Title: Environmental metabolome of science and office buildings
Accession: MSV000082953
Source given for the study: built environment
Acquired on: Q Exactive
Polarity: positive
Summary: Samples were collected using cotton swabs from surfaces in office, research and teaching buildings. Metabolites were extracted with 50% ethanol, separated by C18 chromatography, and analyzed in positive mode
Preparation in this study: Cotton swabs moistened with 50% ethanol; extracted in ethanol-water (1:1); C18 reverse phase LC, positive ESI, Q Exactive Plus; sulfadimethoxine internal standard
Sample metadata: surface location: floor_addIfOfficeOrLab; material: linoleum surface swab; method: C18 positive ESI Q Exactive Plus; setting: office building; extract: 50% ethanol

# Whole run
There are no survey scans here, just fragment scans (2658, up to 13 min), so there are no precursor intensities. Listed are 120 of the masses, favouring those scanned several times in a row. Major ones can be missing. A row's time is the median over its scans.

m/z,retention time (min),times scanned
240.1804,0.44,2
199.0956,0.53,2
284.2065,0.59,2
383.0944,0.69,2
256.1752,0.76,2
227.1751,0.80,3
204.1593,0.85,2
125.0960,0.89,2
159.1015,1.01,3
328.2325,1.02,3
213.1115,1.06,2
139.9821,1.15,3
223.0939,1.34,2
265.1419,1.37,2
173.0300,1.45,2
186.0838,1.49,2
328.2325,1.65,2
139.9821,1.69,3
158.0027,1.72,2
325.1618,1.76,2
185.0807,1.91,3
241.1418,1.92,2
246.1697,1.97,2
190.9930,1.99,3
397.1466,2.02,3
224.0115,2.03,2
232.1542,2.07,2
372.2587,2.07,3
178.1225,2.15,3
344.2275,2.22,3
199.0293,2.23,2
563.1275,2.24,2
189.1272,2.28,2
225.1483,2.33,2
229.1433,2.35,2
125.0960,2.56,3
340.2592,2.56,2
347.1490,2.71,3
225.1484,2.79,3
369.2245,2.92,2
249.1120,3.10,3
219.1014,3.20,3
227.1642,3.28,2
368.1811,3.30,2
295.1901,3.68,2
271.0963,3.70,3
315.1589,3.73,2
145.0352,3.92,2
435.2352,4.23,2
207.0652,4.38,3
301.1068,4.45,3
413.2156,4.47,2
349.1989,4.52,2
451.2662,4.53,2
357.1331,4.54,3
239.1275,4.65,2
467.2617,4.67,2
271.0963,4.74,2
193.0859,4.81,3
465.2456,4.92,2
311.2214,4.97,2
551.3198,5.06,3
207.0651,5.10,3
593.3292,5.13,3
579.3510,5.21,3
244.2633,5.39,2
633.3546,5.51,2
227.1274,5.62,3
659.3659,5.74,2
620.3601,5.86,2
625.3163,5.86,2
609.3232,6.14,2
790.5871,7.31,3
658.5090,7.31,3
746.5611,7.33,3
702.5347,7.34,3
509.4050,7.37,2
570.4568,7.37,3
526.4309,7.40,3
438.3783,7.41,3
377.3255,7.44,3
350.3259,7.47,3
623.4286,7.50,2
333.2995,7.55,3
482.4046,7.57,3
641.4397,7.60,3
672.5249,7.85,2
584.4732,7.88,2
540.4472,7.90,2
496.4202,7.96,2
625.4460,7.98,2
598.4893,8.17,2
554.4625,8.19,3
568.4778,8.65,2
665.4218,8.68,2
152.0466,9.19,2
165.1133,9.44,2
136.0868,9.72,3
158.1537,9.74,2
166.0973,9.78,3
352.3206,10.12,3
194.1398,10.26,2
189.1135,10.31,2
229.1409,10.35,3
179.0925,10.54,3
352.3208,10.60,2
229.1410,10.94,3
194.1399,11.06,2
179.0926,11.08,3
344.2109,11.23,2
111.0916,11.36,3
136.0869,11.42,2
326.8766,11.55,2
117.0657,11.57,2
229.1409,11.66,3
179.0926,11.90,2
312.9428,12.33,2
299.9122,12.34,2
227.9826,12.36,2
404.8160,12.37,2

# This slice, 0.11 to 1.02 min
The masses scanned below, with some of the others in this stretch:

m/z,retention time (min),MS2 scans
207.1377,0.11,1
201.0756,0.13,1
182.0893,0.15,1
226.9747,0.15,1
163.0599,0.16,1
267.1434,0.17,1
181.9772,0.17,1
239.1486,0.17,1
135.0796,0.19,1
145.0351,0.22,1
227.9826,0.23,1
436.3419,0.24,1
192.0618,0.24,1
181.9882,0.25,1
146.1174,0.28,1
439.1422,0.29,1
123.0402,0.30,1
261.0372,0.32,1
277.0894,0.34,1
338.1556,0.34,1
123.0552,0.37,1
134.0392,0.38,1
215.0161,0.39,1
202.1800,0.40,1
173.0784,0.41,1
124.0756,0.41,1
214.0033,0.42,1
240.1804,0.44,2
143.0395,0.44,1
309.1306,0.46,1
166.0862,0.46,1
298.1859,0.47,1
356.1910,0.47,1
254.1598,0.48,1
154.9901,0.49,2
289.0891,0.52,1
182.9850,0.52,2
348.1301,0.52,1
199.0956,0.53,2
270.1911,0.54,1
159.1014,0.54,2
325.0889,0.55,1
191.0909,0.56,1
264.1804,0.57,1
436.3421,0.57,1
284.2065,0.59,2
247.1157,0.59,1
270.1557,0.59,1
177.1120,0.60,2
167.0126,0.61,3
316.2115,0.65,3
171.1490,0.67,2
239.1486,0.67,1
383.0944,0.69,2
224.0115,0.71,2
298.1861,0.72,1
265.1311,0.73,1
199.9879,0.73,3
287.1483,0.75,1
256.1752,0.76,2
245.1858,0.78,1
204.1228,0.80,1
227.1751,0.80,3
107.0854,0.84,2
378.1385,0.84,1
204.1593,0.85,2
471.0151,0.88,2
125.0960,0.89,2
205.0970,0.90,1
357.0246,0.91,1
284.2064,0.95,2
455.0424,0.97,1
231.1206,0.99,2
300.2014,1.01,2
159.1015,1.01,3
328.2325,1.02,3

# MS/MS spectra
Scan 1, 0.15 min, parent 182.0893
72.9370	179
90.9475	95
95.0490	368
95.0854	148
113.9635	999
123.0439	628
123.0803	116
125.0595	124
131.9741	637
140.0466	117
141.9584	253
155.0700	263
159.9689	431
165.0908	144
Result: Unknown.

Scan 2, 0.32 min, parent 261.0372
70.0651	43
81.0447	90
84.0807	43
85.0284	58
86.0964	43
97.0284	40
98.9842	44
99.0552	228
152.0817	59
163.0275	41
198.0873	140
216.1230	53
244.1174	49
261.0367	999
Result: Precursor loses C6H10O5 to 98.9842. Small ions: 152.0817 C7H10N3O+, 99.0552 C4H7N2O+, 97.0284 C5H5O2+, 85.0284 C4H5O2+, 84.0807 C5H10N+, 81.0447 C4H5N2+, 70.0651 C4H8N+.

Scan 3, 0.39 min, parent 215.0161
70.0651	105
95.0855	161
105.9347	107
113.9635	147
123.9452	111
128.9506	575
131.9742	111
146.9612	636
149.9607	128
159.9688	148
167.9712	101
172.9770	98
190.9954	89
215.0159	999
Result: Likely inorganic or metal-containing ion.

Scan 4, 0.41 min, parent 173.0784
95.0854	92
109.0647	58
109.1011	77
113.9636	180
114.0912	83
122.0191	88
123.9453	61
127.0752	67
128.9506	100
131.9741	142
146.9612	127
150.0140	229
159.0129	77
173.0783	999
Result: No confident match or formula.

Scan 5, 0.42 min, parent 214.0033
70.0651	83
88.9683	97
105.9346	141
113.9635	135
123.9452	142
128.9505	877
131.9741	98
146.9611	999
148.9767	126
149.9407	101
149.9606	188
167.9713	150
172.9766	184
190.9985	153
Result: Likely inorganic or metal-containing ion.

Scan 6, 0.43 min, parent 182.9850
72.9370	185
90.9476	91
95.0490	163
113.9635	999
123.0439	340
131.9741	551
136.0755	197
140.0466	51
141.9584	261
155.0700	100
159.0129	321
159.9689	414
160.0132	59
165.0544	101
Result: Likely iron adduct ion: FeC5H7N2O2+.

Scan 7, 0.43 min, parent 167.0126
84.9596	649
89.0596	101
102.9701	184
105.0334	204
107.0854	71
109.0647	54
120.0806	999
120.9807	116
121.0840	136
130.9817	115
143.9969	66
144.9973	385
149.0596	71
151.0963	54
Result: Likely inorganic or metal-containing ion. This scan alone may not settle the call.

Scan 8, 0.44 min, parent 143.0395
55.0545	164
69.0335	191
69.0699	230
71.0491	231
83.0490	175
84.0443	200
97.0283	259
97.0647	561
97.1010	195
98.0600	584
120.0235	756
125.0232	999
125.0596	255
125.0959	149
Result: Small ions: 98.0600 C5H8NO+, 97.0647 C6H9O+, 84.0443 C4H6NO+, 83.0490 C5H7O+, 71.0491 C4H7O+, 69.0699 C5H9+, 69.0335 C4H5O+.

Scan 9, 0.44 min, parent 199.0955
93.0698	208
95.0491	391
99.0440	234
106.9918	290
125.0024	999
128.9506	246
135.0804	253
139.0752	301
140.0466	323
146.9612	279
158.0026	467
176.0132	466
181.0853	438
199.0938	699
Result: Precursor loses H2O to 181.0853, C2H4O2 to 139.0752, CH2O2 + H2O to 135.0804. Small ions: 139.0752 C8H11O2+, 135.0804 C9H11O+, 99.0440 C5H7O2+, 95.0491 C6H7O+, 93.0698 C7H9+.

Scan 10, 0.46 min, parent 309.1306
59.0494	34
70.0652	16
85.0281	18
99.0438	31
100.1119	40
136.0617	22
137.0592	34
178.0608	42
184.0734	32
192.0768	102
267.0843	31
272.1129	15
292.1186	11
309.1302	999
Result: Tentative formulas, best first: C12H17N6O4+ 0.24. Precursor loses C3H6 to 267.0843. Small ions: 136.0617 C5H6N5+, 100.1119 C6H14N+, 99.0438 C5H7O2+, 85.0281 C4H5O2+, 70.0652 C4H8N+, 59.0494 C3H7O+.

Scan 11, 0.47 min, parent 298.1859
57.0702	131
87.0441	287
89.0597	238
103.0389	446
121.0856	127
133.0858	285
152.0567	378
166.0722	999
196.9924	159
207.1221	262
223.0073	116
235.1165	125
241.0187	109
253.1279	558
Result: Ion C12H28NO7+, likely [M+NH4]+ of C12H24O7; structure open. This scan alone may not settle the call.
Peaks: 57.0702 = C4H9+ | 87.0441 = C4H7O2+ | 89.0597 = C4H9O2+ | 103.0389 = C4H7O3+ | 121.0856 = C5H13O3+ (C7H15NO4 lost) | 133.0858 = C6H13O3+ (C6H15NO4 lost) | 207.1221 = C9H19O5+ (C3H9NO2 lost) | 235.1165 = C10H19O6+ | 253.1279 = C10H21O7+ (C2H7N lost)
Candidates for C12H24O7 [M+NH4]+, with the chance of each: CCOC(=O)COCCOCCOCCOCCO (0.43) | something else (0.57)

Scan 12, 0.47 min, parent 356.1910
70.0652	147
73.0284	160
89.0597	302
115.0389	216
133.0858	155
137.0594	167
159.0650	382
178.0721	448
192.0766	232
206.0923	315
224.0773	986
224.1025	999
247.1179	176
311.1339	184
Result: Best ion formula, uncertain: C14H30NO9+. This scan alone may not settle the call.

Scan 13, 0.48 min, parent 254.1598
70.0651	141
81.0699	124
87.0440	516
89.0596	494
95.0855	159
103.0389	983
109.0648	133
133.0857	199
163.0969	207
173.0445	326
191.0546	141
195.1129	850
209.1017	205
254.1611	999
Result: Precursor loses C2H7N to 209.1017, C3H9NO2 to 163.0969. Small ions: 133.0857 C6H13O3+, 89.0596 C4H9O2+.

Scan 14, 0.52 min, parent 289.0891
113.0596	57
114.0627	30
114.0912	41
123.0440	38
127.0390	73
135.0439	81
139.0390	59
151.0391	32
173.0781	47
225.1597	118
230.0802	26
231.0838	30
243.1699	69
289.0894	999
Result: Small ions: 139.0390 C7H7O3+, 127.0390 C6H7O3+, 123.0440 C7H7O2+, 114.0912 C6H12NO+, 113.0596 C6H9O2+.

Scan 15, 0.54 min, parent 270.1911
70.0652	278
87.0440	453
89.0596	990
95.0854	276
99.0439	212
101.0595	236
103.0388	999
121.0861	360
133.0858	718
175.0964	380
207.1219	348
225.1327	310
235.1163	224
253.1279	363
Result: Best ion formula, uncertain: C11H28NO6+. This ion alone may not settle the call.
Peaks: 87.0440 = C4H7O2+ | 89.0596 = C4H9O2+ | 95.0854 = C7H11+ | 99.0439 = C5H7O2+ | 101.0595 = C5H9O2+ | 103.0388 = C4H7O3+ | 121.0861 = C5H13O3+ (C6H15NO3 lost) | 133.0858 = C6H13O3+ | 175.0964 = C8H15O4+ | 207.1219 = C9H19O5+ | 225.1327 = C9H21O6+ (C2H7N lost)

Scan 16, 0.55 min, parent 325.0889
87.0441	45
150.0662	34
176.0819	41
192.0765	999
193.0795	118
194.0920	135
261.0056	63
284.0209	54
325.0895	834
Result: Ion C13H18NaO8+, likely [M+Na]+ of C13H18O8; structure open.
Peaks: 87.0441 = C4H7O2+ | 325.0895 = C13H18NaO8+ precursor
Candidates for C13H18O8 [M+Na]+, with the chance of each: salirepin, OCc1cc(O)ccc1OC1OC(CO)C(O)C(O)C1O (0.11) | Methoxybenzenediol + O-Hex, COc1cc(O)ccc1OC1OC(CO)C(O)C(O)C1O (0.10) | Tachioside, COc1cc(OC2OC(CO)C(O)C(O)C2O)ccc1O (0.05) | COc1cc(O)cc(OC2OC(CO)C(O)C(O)C2O)c1 (0.04) | something else (0.70)

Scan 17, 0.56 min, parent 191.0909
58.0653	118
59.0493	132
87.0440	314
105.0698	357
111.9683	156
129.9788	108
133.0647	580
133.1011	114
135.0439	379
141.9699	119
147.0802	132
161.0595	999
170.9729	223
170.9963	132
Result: Composition C8H15O5+; not identified further. This scan alone may not settle the call. Much of the strong signal is not assigned to this ion.

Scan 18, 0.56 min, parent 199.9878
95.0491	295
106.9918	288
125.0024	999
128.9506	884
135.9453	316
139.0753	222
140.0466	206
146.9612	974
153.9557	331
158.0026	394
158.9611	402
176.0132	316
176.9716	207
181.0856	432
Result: Likely iron adduct ion: FeC5H8N2O3+.

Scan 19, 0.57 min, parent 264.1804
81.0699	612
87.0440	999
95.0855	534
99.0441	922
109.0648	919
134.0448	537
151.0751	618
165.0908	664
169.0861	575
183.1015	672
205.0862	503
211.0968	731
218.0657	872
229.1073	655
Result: Composition C12H26NO5+; not identified further. This scan alone may not settle the call.
Peaks: 81.0699 = C6H9+ | 87.0440 = C4H7O2+ (C8H19NO3 lost) | 95.0855 = C7H11+ | 99.0441 = C5H7O2+ | 109.0648 = C7H9O+ | 151.0751 = C9H11O2+ | 165.0908 = C10H13O2+ | 169.0861 = C9H13O3+ | 183.1015 = C10H15O3+

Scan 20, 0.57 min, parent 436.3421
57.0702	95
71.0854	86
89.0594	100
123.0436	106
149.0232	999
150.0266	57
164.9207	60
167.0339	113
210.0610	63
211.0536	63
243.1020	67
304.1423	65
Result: Ion C26H46NO4+, likely [M+NH4]+ of C26H42O4; structure open.
Peaks: 57.0702 = C4H9+ | 71.0854 = C5H11+ | 123.0436 = C7H7O2+ | 149.0232 = C8H5O3+ | 167.0339 = C8H7O4+
Candidates for C26H42O4 [M+NH4]+, with the chance of each: Dinonyl phthalate, CCCCCCCCCOC(=O)c1ccccc1C(=O)OCCCCCCCCC (0.11) | Octyl decyl phthalate, CCCCCCCCCCOC(=O)c1ccccc1C(=O)OCCCCCCCC (0.05) | 1-O-heptyl 2-O-undecyl benzene-1,2-dicarboxylate, CCCCCCCCCCCOC(=O)c1ccccc1C(=O)OCCCCCCC (0.04) | bis(2-ethylheptyl) benzene-1,2-dicarboxylate, CCCCCC(CC)COC(=O)c1ccccc1C(=O)OCC(CC)CCCCC (0.03) | something else (0.77)

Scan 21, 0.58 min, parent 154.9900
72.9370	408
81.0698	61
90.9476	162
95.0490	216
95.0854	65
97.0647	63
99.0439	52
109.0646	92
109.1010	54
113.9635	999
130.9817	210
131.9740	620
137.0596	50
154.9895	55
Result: Likely iron adduct ion: FeC4H7N2O+.

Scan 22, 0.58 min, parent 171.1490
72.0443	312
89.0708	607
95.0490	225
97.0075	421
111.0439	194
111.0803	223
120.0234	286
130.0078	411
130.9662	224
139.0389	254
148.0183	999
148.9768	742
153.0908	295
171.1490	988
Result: Best ion formula, uncertain: C9H19N2O+. This scan alone may not settle the call. Much of the strong signal is not assigned to this ion.

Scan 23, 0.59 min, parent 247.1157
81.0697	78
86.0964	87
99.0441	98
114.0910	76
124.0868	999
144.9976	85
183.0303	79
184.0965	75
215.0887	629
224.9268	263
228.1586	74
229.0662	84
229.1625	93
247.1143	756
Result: Precursor loses CH4O to 215.0887. Small ions: 124.0868 C6H10N3+, 114.0910 C6H12NO+, 99.0441 C5H7O2+, 86.0964 C5H12N+, 81.0697 C6H9+.

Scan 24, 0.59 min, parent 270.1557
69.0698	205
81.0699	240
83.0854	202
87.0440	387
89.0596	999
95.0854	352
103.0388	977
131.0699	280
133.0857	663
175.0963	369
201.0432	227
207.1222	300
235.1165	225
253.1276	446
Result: Best ion formula, uncertain: C11H20N5O3+. This scan alone may not settle the call.
Peaks: 69.0698 = C5H9+ | 81.0699 = C6H9+ (C5H11N5O3 lost) | 83.0854 = C6H11+ (C5H9N5O3 lost) | 87.0440 = C4H7O2+ (C7H13N5O lost) | 95.0854 = C7H11+ (C4H9N5O3 lost) | 103.0388 = C4H7O3+ (C7H13N5 lost) | 131.0699 = C6H11O3+ (C5H9N5 lost)

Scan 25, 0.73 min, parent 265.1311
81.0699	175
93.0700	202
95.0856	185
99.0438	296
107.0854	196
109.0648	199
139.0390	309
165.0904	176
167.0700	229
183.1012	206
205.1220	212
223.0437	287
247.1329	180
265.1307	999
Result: Best ion formula, uncertain: C12H22KN2O2+. This ion alone may not settle the call.
Peaks: 81.0699 = C6H9+ (C6H13KN2O2 lost) | 93.0700 = C7H9+ (C5H13KN2O2 lost) | 95.0856 = C7H11+ (C5H11KN2O2 lost) | 99.0438 = C5H7O2+ (C7H15KN2 lost) | 107.0854 = C8H11+ (C4H11KN2O2 lost) | 109.0648 = C7H9O+ (C5H13KN2O lost) | 165.0904 = C10H13O2+ | 265.1307 = C12H22KN2O2+ precursor

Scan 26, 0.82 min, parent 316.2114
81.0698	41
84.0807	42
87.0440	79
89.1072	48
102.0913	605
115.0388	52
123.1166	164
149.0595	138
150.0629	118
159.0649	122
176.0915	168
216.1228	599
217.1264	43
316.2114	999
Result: Ion C16H30NO5+, likely [M+H]+ of C16H29NO5; structure open.
Peaks: 81.0698 = C6H9+ | 84.0807 = C5H10N+ | 87.0440 = C4H7O2+ | 102.0913 = C5H12NO+ | 115.0388 = C5H7O3+ | 123.1166 = C9H15+ (C7H15NO5 lost) | 149.0595 = C9H9O2+ | 159.0649 = C7H11O4+ (C9H19NO lost) | 176.0915 = C7H14NO4+ (C9H16O lost) | 216.1228 = C10H18NO4+ (C6H12O lost) | 316.2114 = C16H30NO5+ precursor
Candidates for C16H29NO5 [M+H]+, with the chance of each: COC(=O)CCC(=O)OCCN1C(C)(C)CC(O)CC1(C)C (0.49) | C=C(CC(=O)OC)OOCCN1C(C)(C)CC(O)CC1(C)C (0.06) | COC(=O)CCC(=O)OCCN1C(C)(C)CCC(O)C1(C)C (0.03) | something else (0.42)

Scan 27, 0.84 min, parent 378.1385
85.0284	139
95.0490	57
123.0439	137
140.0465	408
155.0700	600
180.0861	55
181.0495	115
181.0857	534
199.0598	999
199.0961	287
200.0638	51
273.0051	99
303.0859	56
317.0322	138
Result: [M+NH4]+ of C15H20O10: Glucosyringic acid, COc1cc(C(=O)O)cc(OC)c1OC1OC(CO)C(O)C(O)C1O, or an isomer much like it.
Peaks: 85.0284 = C4H5O2+ | 95.0490 = C6H7O+ | 123.0439 = C7H7O2+ | 140.0465 = C7H8O3+• | 155.0700 = C8H11O3+ | 180.0861 = C6H14NO5+ (C9H10O5 lost) | 181.0495 = C9H9O4+ (C6H15NO6 lost) | 181.0857 = C10H13O3+ (C5H11NO7 lost) | 199.0598 = C9H11O5+ (C6H13NO5 lost) | 199.0961 = C10H15O4+ (C5H9NO6 lost)
Candidates for C15H20O10 [M+NH4]+, with the chance of each: Glucosyringic acid, COc1cc(C(=O)O)cc(OC)c1OC1OC(CO)C(O)C(O)C1O (0.35) | Benzoic acid + 1O, 2MeO, O-Hex, COc1cc(C(=O)OC2OC(CO)C(O)C(O)C2O)cc(OC)c1O (0.18) | something else (0.47)

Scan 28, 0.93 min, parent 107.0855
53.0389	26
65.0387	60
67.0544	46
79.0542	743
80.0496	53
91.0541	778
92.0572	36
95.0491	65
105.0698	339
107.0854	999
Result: Composition C8H11+; not identified further. Possibly formed in the source.
Peaks: 65.0387 = C5H5+ (C3H6 lost) | 67.0544 = C5H7+ (C3H4 lost) | 79.0542 = C6H7+ (C2H4 lost) | 91.0541 = C7H7+ (CH4 lost) | 107.0854 = C8H11+ precursor

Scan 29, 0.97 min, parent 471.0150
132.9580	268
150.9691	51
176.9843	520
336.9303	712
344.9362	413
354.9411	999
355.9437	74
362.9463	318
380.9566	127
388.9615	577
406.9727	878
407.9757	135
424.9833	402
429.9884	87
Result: Likely inorganic or metal-containing ion.

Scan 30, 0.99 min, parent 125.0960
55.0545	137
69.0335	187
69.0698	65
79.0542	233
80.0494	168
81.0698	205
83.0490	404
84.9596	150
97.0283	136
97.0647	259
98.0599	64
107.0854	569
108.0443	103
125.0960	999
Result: Composition C8H13O+; not identified further.
Peaks: 55.0545 = C4H7+ (C4H6O lost) | 69.0335 = C4H5O+ (C4H8 lost) | 69.0698 = C5H9+ (C3H4O lost) | 79.0542 = C6H7+ (C2H6O lost) | 81.0698 = C6H9+ (C2H4O lost) | 83.0490 = C5H7O+ (C3H6 lost) | 97.0647 = C6H9O+ (C2H4 lost) | 107.0854 = C8H11+ (H2O lost) | 125.0960 = C8H13O+ precursor

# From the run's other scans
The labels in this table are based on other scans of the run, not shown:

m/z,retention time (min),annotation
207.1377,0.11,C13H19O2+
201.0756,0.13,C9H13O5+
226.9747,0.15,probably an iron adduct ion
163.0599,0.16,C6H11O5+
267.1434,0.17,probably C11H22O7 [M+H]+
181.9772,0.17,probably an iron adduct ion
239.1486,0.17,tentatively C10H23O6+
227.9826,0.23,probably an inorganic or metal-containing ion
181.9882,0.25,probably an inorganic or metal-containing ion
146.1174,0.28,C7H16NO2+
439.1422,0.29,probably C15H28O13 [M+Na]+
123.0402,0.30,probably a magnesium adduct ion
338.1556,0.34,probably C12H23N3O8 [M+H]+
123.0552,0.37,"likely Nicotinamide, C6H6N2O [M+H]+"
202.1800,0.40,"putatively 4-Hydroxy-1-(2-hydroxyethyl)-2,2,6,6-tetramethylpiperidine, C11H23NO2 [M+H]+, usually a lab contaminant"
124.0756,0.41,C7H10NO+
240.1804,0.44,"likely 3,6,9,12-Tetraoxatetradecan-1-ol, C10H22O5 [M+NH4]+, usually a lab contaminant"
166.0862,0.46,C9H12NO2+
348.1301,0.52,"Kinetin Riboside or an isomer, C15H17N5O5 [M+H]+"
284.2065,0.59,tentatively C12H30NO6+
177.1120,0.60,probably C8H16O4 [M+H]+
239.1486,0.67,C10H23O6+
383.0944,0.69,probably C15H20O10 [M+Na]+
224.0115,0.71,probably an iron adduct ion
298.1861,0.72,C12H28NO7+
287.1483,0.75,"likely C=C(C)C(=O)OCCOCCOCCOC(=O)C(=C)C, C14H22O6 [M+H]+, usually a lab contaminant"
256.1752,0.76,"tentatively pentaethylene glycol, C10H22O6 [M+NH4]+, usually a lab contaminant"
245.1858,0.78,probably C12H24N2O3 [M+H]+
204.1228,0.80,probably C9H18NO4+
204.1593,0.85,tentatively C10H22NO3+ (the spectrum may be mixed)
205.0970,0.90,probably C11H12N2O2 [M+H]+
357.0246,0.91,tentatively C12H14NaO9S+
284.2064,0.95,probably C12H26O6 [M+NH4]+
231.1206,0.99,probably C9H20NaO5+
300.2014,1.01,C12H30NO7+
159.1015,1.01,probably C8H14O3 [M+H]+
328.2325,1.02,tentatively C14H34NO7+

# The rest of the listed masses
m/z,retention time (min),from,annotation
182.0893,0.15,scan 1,unassigned
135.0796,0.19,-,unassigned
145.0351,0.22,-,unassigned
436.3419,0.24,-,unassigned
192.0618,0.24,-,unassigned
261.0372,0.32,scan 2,unassigned
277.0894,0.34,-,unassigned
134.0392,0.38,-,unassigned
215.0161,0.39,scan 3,probably an inorganic or metal-containing ion
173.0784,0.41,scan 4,unassigned
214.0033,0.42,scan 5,probably an inorganic or metal-containing ion
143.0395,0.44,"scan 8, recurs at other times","unassigned (perhaps background, or a peak's tail)"
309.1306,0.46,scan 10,unassigned
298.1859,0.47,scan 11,probably C12H24O7 [M+NH4]+
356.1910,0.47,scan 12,tentatively C14H30NO9+
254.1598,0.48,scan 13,unassigned
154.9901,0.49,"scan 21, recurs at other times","probably an iron adduct ion (perhaps background, or a peak's tail)"
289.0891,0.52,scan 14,unassigned
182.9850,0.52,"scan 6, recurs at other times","probably an iron adduct ion (perhaps background, or a peak's tail)"
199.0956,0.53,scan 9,unassigned
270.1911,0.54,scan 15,tentatively C11H28NO6+
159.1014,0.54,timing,probably [M+H-H2O]+ of the molecule that gives 177.1120 (C8H16O4)
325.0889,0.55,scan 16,probably C13H18O8 [M+Na]+
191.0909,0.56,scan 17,probably C8H15O5+ (the spectrum may be mixed)
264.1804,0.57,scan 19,probably C12H26NO5+
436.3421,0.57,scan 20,probably C26H42O4 [M+NH4]+
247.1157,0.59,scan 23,unassigned
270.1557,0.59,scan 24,tentatively C11H20N5O3+
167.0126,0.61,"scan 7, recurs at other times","probably an inorganic or metal-containing ion (perhaps background, or a peak's tail)"
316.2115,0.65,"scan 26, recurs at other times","probably C16H29NO5 [M+H]+ (perhaps background, or a peak's tail)"
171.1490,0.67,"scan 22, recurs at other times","tentatively C9H19N2O+ (the spectrum may be mixed) (perhaps background, or a peak's tail)"
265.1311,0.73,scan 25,tentatively C12H22KN2O2+
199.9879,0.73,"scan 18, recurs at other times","probably an iron adduct ion (perhaps background, or a peak's tail)"
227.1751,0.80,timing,probably [M+H-H2O]+ of the molecule that gives 245.1858 (C12H24N2O3)
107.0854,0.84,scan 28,C8H11+
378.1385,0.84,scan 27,"Glucosyringic acid or an isomer, C15H20O10 [M+NH4]+"
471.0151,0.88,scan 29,probably an inorganic or metal-containing ion
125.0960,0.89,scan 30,C8H13O+
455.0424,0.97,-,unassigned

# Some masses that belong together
- At 0.60 min, 2 masses probably come from one molecule, C8H16O4: 177.1120 [M+H]+ and 159.1014 [M+H-H2O]+.
- At 0.78 min, 2 masses probably come from one molecule, C12H24N2O3: 245.1858 [M+H]+ and 227.1751 [M+H-H2O]+.